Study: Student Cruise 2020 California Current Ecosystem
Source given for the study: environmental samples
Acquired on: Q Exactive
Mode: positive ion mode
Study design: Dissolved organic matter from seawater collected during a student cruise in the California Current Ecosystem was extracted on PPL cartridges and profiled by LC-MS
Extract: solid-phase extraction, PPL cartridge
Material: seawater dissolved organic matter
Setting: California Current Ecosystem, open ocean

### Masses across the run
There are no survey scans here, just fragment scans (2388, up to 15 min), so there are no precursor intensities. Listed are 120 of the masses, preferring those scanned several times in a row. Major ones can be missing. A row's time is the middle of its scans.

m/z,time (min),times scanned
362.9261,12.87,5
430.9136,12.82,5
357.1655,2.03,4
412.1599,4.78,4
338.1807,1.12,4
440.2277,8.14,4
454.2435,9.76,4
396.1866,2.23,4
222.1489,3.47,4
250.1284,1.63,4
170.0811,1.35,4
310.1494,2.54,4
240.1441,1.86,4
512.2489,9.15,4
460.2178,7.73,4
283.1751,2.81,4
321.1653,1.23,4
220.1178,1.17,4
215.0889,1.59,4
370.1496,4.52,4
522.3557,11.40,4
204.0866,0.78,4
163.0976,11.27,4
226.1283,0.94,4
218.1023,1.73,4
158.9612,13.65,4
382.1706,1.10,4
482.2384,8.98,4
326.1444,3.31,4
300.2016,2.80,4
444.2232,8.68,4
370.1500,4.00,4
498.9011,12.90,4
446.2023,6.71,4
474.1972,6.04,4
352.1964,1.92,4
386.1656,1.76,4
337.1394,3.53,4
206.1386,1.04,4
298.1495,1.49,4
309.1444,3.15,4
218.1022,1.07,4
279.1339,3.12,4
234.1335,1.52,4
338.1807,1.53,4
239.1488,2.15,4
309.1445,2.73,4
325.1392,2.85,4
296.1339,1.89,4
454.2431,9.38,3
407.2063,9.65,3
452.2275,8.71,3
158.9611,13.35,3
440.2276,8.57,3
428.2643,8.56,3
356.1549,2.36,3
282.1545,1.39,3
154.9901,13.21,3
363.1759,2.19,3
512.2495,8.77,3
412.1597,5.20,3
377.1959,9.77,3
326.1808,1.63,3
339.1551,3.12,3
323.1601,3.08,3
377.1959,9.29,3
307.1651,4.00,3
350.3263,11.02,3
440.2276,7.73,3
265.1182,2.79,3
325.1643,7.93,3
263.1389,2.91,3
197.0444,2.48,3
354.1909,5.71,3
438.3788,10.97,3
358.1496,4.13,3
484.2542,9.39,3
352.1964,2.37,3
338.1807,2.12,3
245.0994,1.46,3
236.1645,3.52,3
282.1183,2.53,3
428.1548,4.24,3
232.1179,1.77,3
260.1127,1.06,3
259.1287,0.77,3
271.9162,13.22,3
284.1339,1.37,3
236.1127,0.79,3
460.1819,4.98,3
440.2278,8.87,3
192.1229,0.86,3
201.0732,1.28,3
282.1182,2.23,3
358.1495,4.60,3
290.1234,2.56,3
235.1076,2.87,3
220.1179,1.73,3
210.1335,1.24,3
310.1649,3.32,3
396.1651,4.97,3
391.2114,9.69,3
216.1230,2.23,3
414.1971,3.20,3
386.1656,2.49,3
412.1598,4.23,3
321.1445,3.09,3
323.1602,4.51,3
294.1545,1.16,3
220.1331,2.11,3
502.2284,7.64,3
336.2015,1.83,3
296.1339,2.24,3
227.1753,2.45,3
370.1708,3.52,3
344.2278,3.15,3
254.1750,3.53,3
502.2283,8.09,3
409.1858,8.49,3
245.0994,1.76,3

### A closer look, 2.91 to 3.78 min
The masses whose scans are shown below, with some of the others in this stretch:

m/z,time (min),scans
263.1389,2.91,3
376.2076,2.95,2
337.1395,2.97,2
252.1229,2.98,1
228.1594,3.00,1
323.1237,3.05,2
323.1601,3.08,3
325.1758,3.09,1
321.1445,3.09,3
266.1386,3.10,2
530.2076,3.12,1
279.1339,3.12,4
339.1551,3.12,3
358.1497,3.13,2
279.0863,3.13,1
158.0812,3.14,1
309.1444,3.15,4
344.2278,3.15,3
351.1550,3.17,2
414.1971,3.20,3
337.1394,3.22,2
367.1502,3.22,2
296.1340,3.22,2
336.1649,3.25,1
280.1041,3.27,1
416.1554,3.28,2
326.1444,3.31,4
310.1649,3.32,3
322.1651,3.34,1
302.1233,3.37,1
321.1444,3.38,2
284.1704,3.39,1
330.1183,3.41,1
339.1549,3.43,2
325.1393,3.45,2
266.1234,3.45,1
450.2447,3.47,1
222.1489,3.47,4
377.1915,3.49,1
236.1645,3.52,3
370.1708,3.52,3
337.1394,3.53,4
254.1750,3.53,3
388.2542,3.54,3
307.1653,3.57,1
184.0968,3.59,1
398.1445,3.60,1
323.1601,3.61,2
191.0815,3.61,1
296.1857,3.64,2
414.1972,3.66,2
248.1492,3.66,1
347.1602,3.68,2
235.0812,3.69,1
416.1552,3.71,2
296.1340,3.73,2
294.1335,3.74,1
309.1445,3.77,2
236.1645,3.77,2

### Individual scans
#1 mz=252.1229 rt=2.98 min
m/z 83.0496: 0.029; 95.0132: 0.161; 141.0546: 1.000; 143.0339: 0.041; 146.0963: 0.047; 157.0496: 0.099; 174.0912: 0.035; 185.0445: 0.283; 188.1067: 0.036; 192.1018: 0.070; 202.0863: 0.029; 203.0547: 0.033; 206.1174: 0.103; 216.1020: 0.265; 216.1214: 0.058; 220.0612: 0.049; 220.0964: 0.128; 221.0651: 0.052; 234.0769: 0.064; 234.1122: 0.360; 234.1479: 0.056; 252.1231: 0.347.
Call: Ion C13H18NO4+, likely [M+H]+ of C13H17NO4; structure open.
Annotated peaks:
252.1231 C13H18NO4+ (precursor)
234.1122 C13H16NO3+ (H2O lost)
216.1020 C13H14NO2+ (2 H2O lost)
206.1174 C12H16NO2+ (CH2O2 lost)
192.1018 C11H14NO2+ (C2H4O2 lost)
157.0496 C7H9O4+ (C6H9N lost)
146.0963 C10H12N+
143.0339 C6H7O4+
141.0546 C7H9O3+
95.0132 C5H3O2+

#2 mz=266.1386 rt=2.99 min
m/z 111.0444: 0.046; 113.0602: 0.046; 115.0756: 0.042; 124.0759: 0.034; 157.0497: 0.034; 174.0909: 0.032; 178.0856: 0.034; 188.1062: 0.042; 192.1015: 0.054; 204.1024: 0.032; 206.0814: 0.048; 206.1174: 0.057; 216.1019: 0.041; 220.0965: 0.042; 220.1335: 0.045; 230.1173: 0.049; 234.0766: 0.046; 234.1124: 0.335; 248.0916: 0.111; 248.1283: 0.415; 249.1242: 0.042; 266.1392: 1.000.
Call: The ion is C14H20NO4+.
Annotated peaks:
266.1392 C14H20NO4+ (precursor)
248.1283 C14H18NO3+ (H2O lost)
234.1124 C13H16NO3+ (CH4O lost)
230.1173 C14H16NO2+ (2 H2O lost)
220.1335 C13H18NO2+ (CH2O2 lost)
220.0965 C12H14NO3+ (C2H6O lost)
216.1019 C13H14NO2+
206.1174 C12H16NO2+ (C2H4O2 lost)
206.0814 C11H12NO3+ (C3H8O lost)
204.1024 C12H14NO2+ (C2H6O2 lost)
192.1015 C11H14NO2+ (C3H6O2 lost)
174.0909 C11H12NO+ (C3H8O3 lost)
157.0497 C7H9O4+
124.0759 C7H10NO+
115.0756 C6H11O2+
113.0602 C6H9O2+
111.0444 C6H7O2+

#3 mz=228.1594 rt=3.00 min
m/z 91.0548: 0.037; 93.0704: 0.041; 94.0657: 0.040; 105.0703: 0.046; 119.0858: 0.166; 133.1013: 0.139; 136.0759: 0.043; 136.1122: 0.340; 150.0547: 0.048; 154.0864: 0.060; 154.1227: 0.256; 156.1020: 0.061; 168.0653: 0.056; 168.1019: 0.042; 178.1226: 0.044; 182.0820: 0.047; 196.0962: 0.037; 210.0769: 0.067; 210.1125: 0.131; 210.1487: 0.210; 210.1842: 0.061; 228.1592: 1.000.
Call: Ion C12H22NO3+, likely [M+H]+ of C12H21NO3; structure open.
Annotated peaks:
228.1592 C12H22NO3+ (precursor)
210.1487 C12H20NO2+ (H2O lost)
178.1226 C11H16NO+
168.1019 C9H14NO2+ (C3H8O lost)
156.1020 C8H14NO2+ (C4H8O lost)
154.1227 C9H16NO+ (C3H6O2 lost)
154.0864 C8H12NO2+ (C4H10O lost)
136.1122 C9H14N+ (C3H8O3 lost)
133.1013 C10H13+
119.0858 C9H11+
105.0703 C8H9+
94.0657 C6H8N+
93.0704 C7H9+
91.0548 C7H7+

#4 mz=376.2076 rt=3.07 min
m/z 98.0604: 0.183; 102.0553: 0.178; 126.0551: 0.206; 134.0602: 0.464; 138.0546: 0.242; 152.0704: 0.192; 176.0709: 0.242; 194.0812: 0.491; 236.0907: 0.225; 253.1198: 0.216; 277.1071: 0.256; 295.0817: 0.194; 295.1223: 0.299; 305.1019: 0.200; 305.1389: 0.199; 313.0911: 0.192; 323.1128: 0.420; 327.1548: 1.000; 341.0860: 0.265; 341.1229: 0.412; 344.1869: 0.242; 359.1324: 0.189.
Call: Small ions: 126.0551 C6H8NO2+, 102.0553 C4H8NO2+, 98.0604 C5H8NO+. No formula scored well. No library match.

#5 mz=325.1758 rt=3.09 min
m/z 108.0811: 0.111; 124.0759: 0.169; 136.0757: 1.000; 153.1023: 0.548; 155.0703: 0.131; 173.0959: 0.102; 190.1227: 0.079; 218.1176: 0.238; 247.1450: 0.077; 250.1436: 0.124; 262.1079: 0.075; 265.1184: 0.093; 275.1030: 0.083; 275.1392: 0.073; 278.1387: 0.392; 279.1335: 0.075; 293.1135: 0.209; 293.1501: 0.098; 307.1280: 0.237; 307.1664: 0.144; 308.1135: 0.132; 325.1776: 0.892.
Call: The ion is C16H25N2O5+.
Annotated peaks:
325.1776 C16H25N2O5+ (precursor)
307.1664 C16H23N2O4+ (H2O lost)
293.1501 C15H21N2O4+ (CH4O lost)
278.1387 C15H20NO4+ (CH5NO lost)
275.1392 C15H19N2O3+
265.1184 C13H17N2O4+ (C3H8O lost)
262.1079 C14H16NO4+
250.1436 C14H20NO3+ (C2H5NO2 lost)
247.1450 C14H19N2O2+ (C2H6O3 lost)
218.1176 C13H16NO2+
190.1227 C12H16NO+
173.0959 C12H13O+
155.0703 C8H11O3+
153.1023 C8H13N2O+
136.0757 C8H10NO+
124.0759 C7H10NO+
108.0811 C7H10N+

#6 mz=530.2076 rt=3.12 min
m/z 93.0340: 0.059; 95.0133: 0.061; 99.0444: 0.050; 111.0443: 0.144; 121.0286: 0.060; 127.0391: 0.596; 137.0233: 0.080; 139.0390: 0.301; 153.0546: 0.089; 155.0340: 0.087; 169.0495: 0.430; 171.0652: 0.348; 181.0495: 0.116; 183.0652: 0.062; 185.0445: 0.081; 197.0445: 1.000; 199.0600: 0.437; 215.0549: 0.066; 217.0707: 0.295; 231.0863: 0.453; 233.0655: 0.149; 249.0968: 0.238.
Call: Ion C20H36NO15+, likely [M+NH4]+ of C20H32O15; structure open. Likely class: Organooxygen compounds.
Annotated peaks:
249.0968 C10H17O7+
233.0655 C9H13O7+
231.0863 C10H15O6+
217.0707 C9H13O6+
215.0549 C9H11O6+
199.0600 C9H11O5+
197.0445 C9H9O5+
185.0445 C8H9O5+
183.0652 C9H11O4+
181.0495 C9H9O4+
171.0652 C8H11O4+
169.0495 C8H9O4+
155.0340 C7H7O4+
153.0546 C8H9O3+
139.0390 C7H7O3+
137.0233 C7H5O3+
127.0391 C6H7O3+
121.0286 C7H5O2+
111.0443 C6H7O2+
99.0444 C5H7O2+
95.0133 C5H3O2+
93.0340 C6H5O+

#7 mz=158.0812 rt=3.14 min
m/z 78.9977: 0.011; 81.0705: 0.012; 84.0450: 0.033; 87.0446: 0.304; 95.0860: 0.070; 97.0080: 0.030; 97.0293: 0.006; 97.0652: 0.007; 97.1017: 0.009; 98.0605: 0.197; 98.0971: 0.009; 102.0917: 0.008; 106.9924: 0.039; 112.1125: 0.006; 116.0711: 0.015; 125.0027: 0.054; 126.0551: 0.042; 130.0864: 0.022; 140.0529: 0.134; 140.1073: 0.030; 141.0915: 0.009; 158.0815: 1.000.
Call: The ion is C7H12NO3+.
Annotated peaks:
158.0815 C7H12NO3+ (precursor)
130.0864 C6H12NO2+ (CO lost)
126.0551 C6H8NO2+ (CH4O lost)
116.0711 C5H10NO2+ (C2H2O lost)
98.0605 C5H8NO+ (C2H4O2 lost)
87.0446 C4H7O2+ (C3H5NO lost)
84.0450 C4H6NO+ (C3H6O2 lost)

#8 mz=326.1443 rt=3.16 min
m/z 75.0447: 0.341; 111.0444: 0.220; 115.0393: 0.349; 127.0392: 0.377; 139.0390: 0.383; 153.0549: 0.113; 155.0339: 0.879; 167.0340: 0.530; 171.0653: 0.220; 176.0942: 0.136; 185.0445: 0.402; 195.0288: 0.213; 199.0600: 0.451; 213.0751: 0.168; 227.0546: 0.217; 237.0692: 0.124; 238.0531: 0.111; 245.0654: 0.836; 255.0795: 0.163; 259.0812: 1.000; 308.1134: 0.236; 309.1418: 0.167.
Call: Ion C12H24NO9+, likely [M+NH4]+ of C12H20O9; structure open.
Annotated peaks:
259.0812 C11H15O7+
245.0654 C10H13O7+
199.0600 C9H11O5+
195.0288 C9H7O5+
171.0653 C8H11O4+
167.0340 C8H7O4+
155.0339 C7H7O4+
153.0549 C8H9O3+
139.0390 C7H7O3+
127.0392 C6H7O3+
115.0393 C5H7O3+
111.0444 C6H7O2+
75.0447 C3H7O2+

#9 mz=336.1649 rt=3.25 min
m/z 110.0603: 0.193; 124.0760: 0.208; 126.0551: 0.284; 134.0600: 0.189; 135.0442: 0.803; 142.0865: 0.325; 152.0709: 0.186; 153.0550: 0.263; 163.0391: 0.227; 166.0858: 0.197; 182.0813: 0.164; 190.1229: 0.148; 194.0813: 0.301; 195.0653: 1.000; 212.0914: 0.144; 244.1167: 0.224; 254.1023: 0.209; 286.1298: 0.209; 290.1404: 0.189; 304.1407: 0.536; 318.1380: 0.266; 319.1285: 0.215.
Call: Probably not a sample metabolite as such: calcium adduct ion, CaC9H29N4O5Na+.

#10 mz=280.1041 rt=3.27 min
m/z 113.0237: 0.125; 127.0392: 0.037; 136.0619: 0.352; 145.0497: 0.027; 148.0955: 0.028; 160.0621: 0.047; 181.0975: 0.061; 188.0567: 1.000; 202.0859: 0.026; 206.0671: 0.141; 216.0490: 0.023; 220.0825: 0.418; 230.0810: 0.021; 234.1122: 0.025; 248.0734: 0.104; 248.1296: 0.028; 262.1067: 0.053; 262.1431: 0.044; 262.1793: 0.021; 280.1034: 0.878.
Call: Ion C11H14N5O4+, likely [M+H]+ of C11H13N5O4; structure open.
Annotated peaks:
280.1034 C11H14N5O4+ (precursor)
206.0671 C8H8N5O2+ (C3H6O2 lost)
188.0567 C8H6N5O+ (C3H8O3 lost)
181.0975 C9H13N2O2+ (C2HN3O2 lost)
160.0621 C7H6N5+
136.0619 C5H6N5+
113.0237 C5H5O3+
Candidates for C11H13N5O4 [M+H]+, with the chance of each:
COC(=O)CC(Nc1ncnc2nc[nH]c12)C(=O)OC (in silico) (17%)
none of these (83%)

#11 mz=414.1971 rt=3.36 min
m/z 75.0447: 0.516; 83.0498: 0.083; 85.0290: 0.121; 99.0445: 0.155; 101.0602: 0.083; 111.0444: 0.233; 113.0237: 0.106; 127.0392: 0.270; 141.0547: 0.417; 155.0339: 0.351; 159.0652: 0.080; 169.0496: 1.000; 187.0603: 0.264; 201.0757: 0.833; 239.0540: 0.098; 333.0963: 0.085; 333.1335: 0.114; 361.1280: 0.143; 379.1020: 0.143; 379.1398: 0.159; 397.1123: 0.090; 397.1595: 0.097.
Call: Ion C16H32NO11+, likely [M+NH4]+ of C16H28O11; structure open. Likely class: Organooxygen compounds.
Annotated peaks:
201.0757 C9H13O5+
187.0603 C8H11O5+
169.0496 C8H9O4+
159.0652 C7H11O4+
155.0339 C7H7O4+
141.0547 C7H9O3+
127.0392 C6H7O3+
113.0237 C5H5O3+
111.0444 C6H7O2+
101.0602 C5H9O2+
99.0445 C5H7O2+
85.0290 C4H5O2+
83.0498 C5H7O+
75.0447 C3H7O2+

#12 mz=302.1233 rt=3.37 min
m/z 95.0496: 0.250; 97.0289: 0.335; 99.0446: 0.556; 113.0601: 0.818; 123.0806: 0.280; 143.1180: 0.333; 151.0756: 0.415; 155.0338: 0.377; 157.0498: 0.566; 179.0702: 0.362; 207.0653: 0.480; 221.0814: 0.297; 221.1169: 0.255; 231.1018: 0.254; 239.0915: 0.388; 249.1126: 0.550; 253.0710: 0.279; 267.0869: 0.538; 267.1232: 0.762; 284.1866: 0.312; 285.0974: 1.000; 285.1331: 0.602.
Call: The ion is C13H20NO7+.
Annotated peaks:
285.0974 C13H17O7+ (NH3 lost)
267.0869 C13H15O6+ (H2O + NH3 lost)
253.0710 C12H13O6+
239.0915 C12H15O5+ (CH5NO2 lost)
221.0814 C12H13O4+
207.0653 C11H11O4+
179.0702 C10H11O3+
157.0498 C7H9O4+
155.0338 C7H7O4+
151.0756 C9H11O2+
123.0806 C8H11O+
113.0601 C6H9O2+
99.0446 C5H7O2+
97.0289 C5H5O2+
95.0496 C6H7O+

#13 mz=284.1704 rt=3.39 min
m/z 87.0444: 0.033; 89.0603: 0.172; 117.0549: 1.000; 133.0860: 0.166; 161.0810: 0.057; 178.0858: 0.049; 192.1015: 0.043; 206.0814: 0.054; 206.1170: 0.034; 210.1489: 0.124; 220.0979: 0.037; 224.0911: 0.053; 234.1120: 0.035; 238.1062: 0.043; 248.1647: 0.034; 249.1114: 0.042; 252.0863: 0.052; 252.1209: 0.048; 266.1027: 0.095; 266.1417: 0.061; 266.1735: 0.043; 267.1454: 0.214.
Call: Ion C11H26NO7+, likely [M+NH4]+ of C11H22O7; structure open. Likely class: Carboxylic acids and derivatives.
Annotated peaks:
267.1454 C11H23O7+ (NH3 lost)
133.0860 C6H13O3+
117.0549 C5H9O3+
89.0603 C4H9O2+

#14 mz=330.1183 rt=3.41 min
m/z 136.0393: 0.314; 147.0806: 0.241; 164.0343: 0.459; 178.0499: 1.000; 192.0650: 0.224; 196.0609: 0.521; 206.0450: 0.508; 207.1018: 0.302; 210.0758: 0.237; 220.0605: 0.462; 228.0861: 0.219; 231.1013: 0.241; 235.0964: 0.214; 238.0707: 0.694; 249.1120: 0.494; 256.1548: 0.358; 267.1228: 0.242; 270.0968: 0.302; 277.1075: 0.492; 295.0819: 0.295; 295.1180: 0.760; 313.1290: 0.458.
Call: Best ion formula, uncertain: C14H20NO8+.
Annotated peaks:
295.0819 C14H15O7+ (H2O + NH3 lost)
238.0707 C11H12NO5+ (C3H8O3 lost)
235.0964 C13H15O4+ (CH5NO4 lost)
220.0605 C11H10NO4+
210.0758 C10H12NO4+
207.1018 C12H15O3+
196.0609 C9H10NO4+
178.0499 C9H8NO3+
164.0343 C8H6NO3+
147.0806 C10H11O+
136.0393 C7H6NO2+

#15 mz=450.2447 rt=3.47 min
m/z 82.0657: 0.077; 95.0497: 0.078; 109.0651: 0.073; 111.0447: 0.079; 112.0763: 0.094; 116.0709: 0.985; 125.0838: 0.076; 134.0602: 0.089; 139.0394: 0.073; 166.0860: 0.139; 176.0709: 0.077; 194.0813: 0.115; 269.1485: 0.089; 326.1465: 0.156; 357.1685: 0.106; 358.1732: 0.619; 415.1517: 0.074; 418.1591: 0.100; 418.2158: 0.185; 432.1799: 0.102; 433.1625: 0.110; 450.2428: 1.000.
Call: Small ions: 139.0394 C7H7O3+, 116.0709 C5H10NO2+, 112.0763 C6H10NO+, 111.0447 C6H7O2+, 109.0651 C7H9O+, 95.0497 C6H7O+, 82.0657 C5H8N+. No formula scored well. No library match.

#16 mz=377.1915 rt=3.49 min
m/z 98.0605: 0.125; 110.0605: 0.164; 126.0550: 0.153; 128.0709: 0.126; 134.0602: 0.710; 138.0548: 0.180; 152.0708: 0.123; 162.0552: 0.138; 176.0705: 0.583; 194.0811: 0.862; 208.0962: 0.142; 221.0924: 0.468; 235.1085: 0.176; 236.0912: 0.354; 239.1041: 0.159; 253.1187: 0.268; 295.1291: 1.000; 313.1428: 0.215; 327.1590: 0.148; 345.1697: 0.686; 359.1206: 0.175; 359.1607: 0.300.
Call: Ion C16H29N2O8+, likely [M+H]+ of C16H28N2O8; structure open.
Annotated peaks:
295.1291 C14H19N2O5+
194.0811 C10H12NO3+
176.0705 C10H10NO2+
162.0552 C9H8NO2+
152.0708 C8H10NO2+
138.0548 C7H8NO2+
134.0602 C8H8NO+
128.0709 C6H10NO2+
126.0550 C6H8NO2+
110.0605 C6H8NO+
98.0605 C5H8NO+

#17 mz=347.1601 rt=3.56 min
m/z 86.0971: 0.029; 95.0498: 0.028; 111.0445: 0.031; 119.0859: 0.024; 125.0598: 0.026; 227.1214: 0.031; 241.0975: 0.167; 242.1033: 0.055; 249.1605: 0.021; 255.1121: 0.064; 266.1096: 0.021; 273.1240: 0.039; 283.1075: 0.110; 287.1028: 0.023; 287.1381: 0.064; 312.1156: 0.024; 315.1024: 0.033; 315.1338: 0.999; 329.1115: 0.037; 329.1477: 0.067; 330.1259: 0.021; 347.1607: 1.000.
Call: The ion is C18H23N2O5+.

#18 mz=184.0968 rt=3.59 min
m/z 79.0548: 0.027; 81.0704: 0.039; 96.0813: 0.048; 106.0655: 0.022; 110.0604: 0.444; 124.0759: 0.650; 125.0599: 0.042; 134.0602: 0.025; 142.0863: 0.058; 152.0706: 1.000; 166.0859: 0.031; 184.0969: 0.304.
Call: Ion C9H14NO3+, likely [M+H]+ of C9H13NO3; structure open.
Annotated peaks:
184.0969 C9H14NO3+ (precursor)
152.0706 C8H10NO2+ (CH4O lost)
142.0863 C7H12NO2+ (C2H2O lost)
125.0599 C7H9O2+ (C2H5NO lost)
124.0759 C7H10NO+ (C2H4O2 lost)
110.0604 C6H8NO+ (C3H6O2 lost)
96.0813 C6H10N+ (C3H4O3 lost)

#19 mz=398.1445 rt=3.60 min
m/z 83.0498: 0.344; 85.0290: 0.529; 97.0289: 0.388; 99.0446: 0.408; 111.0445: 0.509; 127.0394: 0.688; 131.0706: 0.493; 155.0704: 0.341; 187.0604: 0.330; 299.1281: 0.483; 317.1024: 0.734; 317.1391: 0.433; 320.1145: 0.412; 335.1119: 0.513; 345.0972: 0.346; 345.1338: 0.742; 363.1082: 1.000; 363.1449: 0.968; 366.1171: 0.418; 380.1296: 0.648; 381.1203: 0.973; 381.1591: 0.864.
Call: The ion is C18H24NO9+.
Annotated peaks:
381.1203 C18H21O9+ (NH3 lost)
363.1082 C18H19O8+ (H2O + NH3 lost)
345.0972 C18H17O7+ (2 H2O + NH3 lost)
320.1145 C16H18NO6+ (C2H6O3 lost)
317.1024 C17H17O6+
187.0604 C8H11O5+
155.0704 C8H11O3+
131.0706 C6H11O3+
127.0394 C6H7O3+
111.0445 C6H7O2+
99.0446 C5H7O2+
97.0289 C5H5O2+
85.0290 C4H5O2+
83.0498 C5H7O+

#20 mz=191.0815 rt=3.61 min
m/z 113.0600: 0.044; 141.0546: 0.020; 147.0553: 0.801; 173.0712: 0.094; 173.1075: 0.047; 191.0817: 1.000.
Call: The ion is C10H11N2O2+.
Annotated peaks:
191.0817 C10H11N2O2+ (precursor)
173.0712 C10H9N2O+ (H2O lost)
147.0553 C8H7N2O+ (C2H4O lost)
113.0600 C6H9O2+ (C4H2N2 lost)

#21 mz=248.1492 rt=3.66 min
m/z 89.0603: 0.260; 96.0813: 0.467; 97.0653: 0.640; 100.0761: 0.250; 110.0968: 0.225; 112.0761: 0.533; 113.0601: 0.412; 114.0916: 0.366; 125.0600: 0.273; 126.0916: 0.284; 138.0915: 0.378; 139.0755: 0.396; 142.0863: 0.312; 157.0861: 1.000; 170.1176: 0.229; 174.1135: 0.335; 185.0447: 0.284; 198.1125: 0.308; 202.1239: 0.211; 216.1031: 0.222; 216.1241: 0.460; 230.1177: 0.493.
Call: Ion C11H22NO5+, likely [M+H]+ of C11H21NO5; structure open.
Annotated peaks:
216.1241 C10H18NO4+ (CH4O lost)
198.1125 C10H16NO3+
174.1135 C8H16NO3+ (C3H6O2 lost)
170.1176 C9H16NO2+ (C2H6O3 lost)
157.0861 C8H13O3+ (C3H9NO2 lost)
142.0863 C7H12NO2+
139.0755 C8H11O2+
138.0915 C8H12NO+
126.0916 C7H12NO+
125.0600 C7H9O2+
114.0916 C6H12NO+
113.0601 C6H9O2+
112.0761 C6H10NO+
110.0968 C7H12N+
100.0761 C5H10NO+
97.0653 C6H9O+
96.0813 C6H10N+
89.0603 C4H9O2+

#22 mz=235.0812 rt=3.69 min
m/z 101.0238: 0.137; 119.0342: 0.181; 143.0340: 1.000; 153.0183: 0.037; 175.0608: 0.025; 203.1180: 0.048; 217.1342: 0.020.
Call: Ion C9H15O7+, likely [M+H]+ of C9H14O7; structure open. Likely class: Carboxylic acids and derivatives.
Annotated peaks:
143.0340 C6H7O4+ (C3H8O3 lost)
119.0342 C4H7O4+
101.0238 C4H5O3+

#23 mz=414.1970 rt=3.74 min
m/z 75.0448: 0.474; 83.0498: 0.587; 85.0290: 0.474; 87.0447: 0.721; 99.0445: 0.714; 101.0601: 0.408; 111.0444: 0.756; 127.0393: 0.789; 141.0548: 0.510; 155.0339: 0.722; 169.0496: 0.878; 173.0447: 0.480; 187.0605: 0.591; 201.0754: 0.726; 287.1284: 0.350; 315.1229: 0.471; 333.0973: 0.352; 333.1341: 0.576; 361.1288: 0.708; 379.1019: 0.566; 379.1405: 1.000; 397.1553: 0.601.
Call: Ion C16H32NO11+, likely [M+NH4]+ of C16H28O11; structure open. Likely class: Organooxygen compounds.
Annotated peaks:
201.0754 C9H13O5+
187.0605 C8H11O5+
173.0447 C7H9O5+
169.0496 C8H9O4+
155.0339 C7H7O4+
141.0548 C7H9O3+
127.0393 C6H7O3+
111.0444 C6H7O2+
101.0601 C5H9O2+
99.0445 C5H7O2+
87.0447 C4H7O2+
85.0290 C4H5O2+
83.0498 C5H7O+
75.0448 C3H7O2+

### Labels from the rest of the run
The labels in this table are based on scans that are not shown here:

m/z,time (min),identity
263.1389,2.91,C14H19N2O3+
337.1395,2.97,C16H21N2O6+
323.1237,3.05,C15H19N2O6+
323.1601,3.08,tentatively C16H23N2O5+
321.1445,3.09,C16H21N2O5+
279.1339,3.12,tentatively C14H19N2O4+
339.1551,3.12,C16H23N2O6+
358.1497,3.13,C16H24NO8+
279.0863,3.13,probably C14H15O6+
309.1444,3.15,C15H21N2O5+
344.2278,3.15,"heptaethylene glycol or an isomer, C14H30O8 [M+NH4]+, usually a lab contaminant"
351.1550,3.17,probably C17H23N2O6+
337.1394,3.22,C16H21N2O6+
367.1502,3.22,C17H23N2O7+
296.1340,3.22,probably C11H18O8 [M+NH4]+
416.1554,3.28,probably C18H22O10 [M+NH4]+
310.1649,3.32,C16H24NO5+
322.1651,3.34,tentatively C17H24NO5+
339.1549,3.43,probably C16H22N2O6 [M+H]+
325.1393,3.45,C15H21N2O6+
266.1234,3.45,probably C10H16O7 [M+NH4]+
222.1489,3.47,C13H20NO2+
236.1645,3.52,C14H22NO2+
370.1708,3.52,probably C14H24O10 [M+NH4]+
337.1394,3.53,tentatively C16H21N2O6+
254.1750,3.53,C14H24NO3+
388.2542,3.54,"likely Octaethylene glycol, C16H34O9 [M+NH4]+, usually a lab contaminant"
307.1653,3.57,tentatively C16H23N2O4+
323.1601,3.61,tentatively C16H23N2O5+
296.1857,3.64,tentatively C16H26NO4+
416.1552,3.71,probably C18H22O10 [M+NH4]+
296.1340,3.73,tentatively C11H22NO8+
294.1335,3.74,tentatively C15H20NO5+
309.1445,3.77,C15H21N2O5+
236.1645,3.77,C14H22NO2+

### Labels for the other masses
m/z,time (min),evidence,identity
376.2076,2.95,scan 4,not assigned
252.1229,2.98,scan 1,probably C13H17NO4 [M+H]+
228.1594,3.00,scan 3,probably C12H21NO3 [M+H]+
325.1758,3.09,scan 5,C16H25N2O5+
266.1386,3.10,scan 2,C14H20NO4+
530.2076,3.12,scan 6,probably C20H32O15 [M+NH4]+
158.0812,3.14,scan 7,C7H12NO3+
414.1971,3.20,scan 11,probably C16H28O11 [M+NH4]+
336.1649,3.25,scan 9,probably a calcium adduct ion
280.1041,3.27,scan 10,probably C11H13N5O4 [M+H]+
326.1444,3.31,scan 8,probably C12H20O9 [M+NH4]+
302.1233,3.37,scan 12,C13H20NO7+
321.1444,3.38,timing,probably [M+H-H2O]+ of the molecule that gives 339.1549 (C16H22N2O6)
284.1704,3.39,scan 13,probably C11H22O7 [M+NH4]+
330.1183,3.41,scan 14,tentatively C14H20NO8+
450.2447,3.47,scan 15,not assigned
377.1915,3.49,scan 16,probably C16H28N2O8 [M+H]+
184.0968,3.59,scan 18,probably C9H13NO3 [M+H]+
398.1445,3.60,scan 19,C18H24NO9+
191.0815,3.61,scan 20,C10H11N2O2+
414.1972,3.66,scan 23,probably C16H28O11 [M+NH4]+
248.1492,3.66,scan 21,probably C11H21NO5 [M+H]+
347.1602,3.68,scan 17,probably C18H23N2O5+
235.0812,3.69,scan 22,probably C9H14O7 [M+H]+

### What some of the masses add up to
- At 3.43 min, 2 masses probably come from one molecule, C16H22N2O6: 339.1549 [M+H]+ and 321.1444 [M+H-H2O]+.